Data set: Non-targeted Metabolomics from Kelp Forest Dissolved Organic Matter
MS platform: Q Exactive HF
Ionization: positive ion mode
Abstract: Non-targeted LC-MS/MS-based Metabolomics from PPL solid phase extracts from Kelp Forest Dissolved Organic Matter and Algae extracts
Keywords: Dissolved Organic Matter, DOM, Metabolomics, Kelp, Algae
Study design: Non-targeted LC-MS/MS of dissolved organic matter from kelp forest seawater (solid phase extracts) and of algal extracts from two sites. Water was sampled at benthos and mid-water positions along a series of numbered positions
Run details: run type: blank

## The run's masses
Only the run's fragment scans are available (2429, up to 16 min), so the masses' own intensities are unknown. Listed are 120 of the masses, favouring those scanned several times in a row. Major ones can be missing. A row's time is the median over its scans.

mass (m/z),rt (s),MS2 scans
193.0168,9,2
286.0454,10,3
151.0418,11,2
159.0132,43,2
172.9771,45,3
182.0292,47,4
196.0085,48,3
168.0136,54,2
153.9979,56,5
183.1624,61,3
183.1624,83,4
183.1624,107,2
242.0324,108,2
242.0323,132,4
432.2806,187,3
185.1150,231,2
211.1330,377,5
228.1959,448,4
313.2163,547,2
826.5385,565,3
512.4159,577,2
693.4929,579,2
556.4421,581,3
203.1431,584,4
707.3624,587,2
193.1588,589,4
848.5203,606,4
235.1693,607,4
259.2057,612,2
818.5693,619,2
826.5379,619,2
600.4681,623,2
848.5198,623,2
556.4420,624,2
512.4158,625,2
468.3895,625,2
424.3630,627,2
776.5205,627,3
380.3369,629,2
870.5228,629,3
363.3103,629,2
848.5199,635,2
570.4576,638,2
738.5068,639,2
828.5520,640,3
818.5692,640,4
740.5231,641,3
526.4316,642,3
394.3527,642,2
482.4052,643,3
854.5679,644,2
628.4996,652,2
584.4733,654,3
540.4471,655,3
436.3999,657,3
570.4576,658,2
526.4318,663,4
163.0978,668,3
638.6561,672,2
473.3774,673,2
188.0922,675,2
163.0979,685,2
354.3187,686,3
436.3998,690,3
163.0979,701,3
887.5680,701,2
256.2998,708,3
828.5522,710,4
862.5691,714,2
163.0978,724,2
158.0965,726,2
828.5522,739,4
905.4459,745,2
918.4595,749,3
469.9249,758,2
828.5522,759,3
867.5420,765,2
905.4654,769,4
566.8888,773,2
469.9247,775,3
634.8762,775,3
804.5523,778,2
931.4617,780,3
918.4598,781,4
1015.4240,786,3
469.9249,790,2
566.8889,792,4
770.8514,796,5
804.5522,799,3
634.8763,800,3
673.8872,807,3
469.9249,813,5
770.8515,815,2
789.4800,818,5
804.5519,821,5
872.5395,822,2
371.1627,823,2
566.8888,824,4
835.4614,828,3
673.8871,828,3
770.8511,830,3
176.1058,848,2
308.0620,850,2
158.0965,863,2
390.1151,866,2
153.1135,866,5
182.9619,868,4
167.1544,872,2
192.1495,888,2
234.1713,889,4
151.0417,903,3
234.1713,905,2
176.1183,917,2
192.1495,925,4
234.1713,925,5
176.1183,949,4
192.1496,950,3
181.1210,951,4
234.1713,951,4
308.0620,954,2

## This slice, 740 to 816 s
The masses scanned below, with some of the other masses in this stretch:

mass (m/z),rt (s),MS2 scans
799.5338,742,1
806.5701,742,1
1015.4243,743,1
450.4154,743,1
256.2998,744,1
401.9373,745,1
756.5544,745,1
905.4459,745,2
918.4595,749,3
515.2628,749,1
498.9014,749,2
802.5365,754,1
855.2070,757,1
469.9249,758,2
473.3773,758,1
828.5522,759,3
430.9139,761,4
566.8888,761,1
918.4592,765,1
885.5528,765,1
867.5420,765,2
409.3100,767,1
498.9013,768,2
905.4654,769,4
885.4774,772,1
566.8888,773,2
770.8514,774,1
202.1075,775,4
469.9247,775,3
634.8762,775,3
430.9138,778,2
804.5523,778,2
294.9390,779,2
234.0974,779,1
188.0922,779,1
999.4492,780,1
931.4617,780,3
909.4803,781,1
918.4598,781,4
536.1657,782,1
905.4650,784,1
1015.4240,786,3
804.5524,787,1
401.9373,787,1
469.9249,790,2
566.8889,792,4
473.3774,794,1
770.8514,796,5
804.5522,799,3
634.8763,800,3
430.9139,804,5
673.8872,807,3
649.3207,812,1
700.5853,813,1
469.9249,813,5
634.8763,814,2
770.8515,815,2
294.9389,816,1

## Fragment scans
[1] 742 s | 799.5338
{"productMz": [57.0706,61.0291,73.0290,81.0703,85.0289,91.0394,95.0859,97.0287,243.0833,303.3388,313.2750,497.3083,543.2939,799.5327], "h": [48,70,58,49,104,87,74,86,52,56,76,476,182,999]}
Assigned ions: 543.2939 C29H44NaO8+, 85.0289 C4H5O2+. C45H76NaO10+; most likely C45H76O10 as [M+Na]+. No structure assigned. Confidence 0.71.

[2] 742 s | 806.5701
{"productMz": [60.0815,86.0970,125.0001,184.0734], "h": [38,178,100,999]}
Fragments: 184.0734 C5H15NO4P+, 125.0001 C2H6O4P+, 86.0970 C5H12N+. PC 38:6, C46H80NO8P, [M+H]+; phosphatidylcholine by its class-specific fragments.

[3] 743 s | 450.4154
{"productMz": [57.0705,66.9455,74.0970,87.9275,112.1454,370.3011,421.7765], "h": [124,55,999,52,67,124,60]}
Formula: undetermined. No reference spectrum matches.

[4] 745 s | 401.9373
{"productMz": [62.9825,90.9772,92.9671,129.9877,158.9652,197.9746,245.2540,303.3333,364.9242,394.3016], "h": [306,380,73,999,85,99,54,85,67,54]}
Reads as inorganic or metal-containing ion. Confidence 0.80.

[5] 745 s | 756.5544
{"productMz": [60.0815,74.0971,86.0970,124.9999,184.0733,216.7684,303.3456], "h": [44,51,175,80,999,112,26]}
Fragment formulas: 184.0733 C5H15NO4P+, 124.9999 C2H6O4P+, 86.0970 C5H12N+, 74.0971 C4H12N+, 60.0815 C3H10N+. Level 3: PC 34:3 | C42H78NO8P | [M+H]+.

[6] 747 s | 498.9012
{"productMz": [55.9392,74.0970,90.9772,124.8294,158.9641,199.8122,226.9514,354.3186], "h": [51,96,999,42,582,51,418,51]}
Reads as salt cluster ion. Confidence 0.96.

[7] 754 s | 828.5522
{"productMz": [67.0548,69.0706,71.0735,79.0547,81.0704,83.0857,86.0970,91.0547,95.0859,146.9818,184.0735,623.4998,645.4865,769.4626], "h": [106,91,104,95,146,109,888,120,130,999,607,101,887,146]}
Peaks explained: 146.9818 C2H5NaO4P+, 95.0859 C7H11+, 86.0970 C5H12N+, 81.0704 C6H9+. C46H80NNaO8P+; most likely C46H80NO8P as [M+Na]+. No structure assigned. Confidence 0.82. Likely class: Glycerophospholipids.

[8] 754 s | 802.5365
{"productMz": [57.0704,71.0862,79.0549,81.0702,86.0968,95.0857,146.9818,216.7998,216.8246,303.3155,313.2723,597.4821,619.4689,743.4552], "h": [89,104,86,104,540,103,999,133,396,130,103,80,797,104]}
Fragment formulas: 619.4689 C32H69NaO7P+, 146.9818 C2H5NaO4P+, 86.0968 C5H12N+. Likely the lipid PC 36:5 (C44H78NO8P, [M+Na]+). Confidence 0.89.

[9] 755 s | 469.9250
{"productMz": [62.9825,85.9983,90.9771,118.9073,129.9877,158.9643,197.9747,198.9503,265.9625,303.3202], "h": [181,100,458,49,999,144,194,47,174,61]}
Reads as inorganic or metal-containing ion. Confidence 0.80.

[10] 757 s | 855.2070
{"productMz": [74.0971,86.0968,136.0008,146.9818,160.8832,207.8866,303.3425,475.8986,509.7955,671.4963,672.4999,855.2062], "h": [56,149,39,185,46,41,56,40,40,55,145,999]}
Formula: undetermined. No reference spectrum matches.

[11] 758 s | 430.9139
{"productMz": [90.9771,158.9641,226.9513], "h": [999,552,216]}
Reads as salt cluster ion. Confidence 0.84.

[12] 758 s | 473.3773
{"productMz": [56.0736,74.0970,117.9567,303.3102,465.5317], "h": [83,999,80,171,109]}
Formula candidates: C26H53N2O3S+ 0.14. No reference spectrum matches.

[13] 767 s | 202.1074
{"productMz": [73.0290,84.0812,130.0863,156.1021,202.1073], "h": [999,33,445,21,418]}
Fragments: 130.0863 C6H12NO2+, 73.0290 C3H5O2+. Composition C9H16NO4+; not identified further. Confidence 0.99. Likely class: Carboxylic acids and derivatives.

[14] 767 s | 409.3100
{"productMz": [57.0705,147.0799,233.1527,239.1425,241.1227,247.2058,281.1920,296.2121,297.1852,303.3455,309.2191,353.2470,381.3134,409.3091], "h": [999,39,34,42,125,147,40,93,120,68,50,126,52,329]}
C28H41O2+; most likely C28H40O2 as [M+H]+. No structure assigned. Confidence 0.79.
Structure candidates for C28H40O2 [M+H]+, most likely first: CC(C)(C)C1=CC(=C2C=C(C(C)(C)C)C(=O)C(C(C)(C)C)=C2)C=C(C(C)(C)C)C1=O 48%; CC(C)(C)C1=CC(=C2C=C(C(C)(C)C)C=C(C(C)(C)C)C2=O)C(=O)C(C(C)(C)C)=C1 8%; CC(C)(C)C1=CC(=O)C=C(C(C)(C)C)C1=C1C(C(C)(C)C)=CC(=O)C=C1C(C)(C)C 5%; CC(C)(C)C1=CC(=C2C=C(C(C)(C)C)C(=O)C(C(C)(C)C)=C2)C(=O)C(C(C)(C)C)=C1 5%; CC(C)CC1=CC(=C2C=C(C(C)(C)C)C(=O)C(C(C)(C)C)=C2)C=C(CC(C)C)C1=O 4%; other 30%

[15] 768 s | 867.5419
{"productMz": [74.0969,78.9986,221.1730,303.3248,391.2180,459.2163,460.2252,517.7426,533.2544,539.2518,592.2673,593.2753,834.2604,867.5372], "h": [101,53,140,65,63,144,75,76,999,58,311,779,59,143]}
Assigned ions: 460.2252 C27H30N3O4+, 391.2180 C28H27N2+, 74.0969 C4H12N+. Ion formula probably C55H71N4O5+.

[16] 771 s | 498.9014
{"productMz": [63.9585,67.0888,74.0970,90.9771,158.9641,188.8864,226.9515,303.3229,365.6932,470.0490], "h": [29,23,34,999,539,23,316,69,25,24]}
Reads as salt cluster ion. Confidence 0.96.

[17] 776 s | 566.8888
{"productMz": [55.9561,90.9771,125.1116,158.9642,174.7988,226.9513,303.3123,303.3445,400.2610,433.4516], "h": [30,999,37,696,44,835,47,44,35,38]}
Reads as salt cluster ion. Confidence 0.80.

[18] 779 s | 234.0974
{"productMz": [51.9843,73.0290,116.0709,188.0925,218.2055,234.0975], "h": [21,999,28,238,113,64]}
Precursor loses CH2O2 to 188.0925. Peaks explained: 188.0925 C8H14NO4+, 73.0290 C3H5O2+. C9H16NO6+; most likely C9H15NO6 as [M+H]+. No structure assigned. Confidence 0.77.

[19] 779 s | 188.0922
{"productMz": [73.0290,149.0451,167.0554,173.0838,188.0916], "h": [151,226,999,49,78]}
Reads as siloxane background ion. Confidence 0.95.

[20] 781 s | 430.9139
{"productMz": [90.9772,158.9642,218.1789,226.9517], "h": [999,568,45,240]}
Reads as salt cluster ion. Confidence 0.84.

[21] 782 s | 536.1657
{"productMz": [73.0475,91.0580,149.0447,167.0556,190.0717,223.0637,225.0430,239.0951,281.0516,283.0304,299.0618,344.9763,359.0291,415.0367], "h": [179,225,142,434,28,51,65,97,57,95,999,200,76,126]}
Reads as siloxane background ion. Confidence 0.95.

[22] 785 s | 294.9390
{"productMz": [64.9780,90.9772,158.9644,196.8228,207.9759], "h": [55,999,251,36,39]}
Reads as salt cluster ion. Confidence 0.80.

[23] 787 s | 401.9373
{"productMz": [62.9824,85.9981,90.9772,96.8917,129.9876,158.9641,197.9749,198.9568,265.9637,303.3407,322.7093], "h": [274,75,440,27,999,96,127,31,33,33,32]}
Reads as inorganic or metal-containing ion. Confidence 0.80.

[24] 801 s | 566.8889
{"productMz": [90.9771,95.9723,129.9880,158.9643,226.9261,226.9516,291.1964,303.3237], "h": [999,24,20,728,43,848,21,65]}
Reads as salt cluster ion. Confidence 0.80.

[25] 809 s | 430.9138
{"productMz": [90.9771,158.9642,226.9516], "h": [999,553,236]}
Reads as salt cluster ion. Confidence 0.84.

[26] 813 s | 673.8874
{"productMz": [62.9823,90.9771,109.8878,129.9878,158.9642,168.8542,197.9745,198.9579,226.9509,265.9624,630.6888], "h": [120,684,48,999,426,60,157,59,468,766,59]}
Reads as inorganic or metal-containing ion. Confidence 0.80.

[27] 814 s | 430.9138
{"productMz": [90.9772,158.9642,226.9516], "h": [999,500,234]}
Reads as salt cluster ion. Confidence 0.84.

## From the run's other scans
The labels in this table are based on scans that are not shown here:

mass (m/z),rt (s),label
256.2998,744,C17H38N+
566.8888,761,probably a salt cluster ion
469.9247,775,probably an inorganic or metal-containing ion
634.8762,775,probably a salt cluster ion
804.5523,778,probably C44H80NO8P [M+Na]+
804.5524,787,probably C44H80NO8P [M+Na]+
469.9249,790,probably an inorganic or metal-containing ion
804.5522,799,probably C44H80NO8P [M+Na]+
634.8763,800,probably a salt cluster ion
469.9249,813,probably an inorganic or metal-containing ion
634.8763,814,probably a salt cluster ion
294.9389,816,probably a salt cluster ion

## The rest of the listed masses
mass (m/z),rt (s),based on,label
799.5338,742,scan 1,probably C45H76O10 [M+Na]+
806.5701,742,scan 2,"PC 38:6, C46H80NO8P [M+H]+"
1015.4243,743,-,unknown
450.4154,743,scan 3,unknown
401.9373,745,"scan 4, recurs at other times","probably an inorganic or metal-containing ion (perhaps background, or a peak's tail)"
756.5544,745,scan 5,"PC 34:3, C42H78NO8P [M+H]+"
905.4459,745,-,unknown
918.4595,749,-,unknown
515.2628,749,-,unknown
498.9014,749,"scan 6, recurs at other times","probably a salt cluster ion (perhaps background, or a peak's tail)"
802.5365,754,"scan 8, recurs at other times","likely PC 36:5, C44H78NO8P [M+Na]+ (perhaps background, or a peak's tail)"
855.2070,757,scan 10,unknown
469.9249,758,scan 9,probably an inorganic or metal-containing ion
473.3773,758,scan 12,unknown
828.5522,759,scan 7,probably C46H80NO8P [M+Na]+
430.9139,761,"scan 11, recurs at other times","probably a salt cluster ion (perhaps background, or a peak's tail)"
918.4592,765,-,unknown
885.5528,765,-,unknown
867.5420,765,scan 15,tentatively C55H71N4O5+
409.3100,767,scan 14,probably C28H40O2 [M+H]+
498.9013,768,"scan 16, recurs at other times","probably a salt cluster ion (perhaps background, or a peak's tail)"
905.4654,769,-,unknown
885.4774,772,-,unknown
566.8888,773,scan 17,probably a salt cluster ion
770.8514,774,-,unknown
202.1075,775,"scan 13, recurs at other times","C9H16NO4+ (perhaps background, or a peak's tail)"
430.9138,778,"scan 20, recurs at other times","probably a salt cluster ion (perhaps background, or a peak's tail)"
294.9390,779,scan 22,probably a salt cluster ion
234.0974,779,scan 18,probably C9H15NO6 [M+H]+
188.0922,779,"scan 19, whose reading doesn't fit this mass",unknown
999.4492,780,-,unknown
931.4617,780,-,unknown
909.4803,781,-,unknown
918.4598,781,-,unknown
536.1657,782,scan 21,probably a siloxane background ion
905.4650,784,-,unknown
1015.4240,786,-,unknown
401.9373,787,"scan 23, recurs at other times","probably an inorganic or metal-containing ion (perhaps background, or a peak's tail)"
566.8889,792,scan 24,probably a salt cluster ion
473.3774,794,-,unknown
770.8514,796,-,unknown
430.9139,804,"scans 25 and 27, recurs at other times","probably a salt cluster ion (perhaps background, or a peak's tail)"
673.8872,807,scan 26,probably an inorganic or metal-containing ion
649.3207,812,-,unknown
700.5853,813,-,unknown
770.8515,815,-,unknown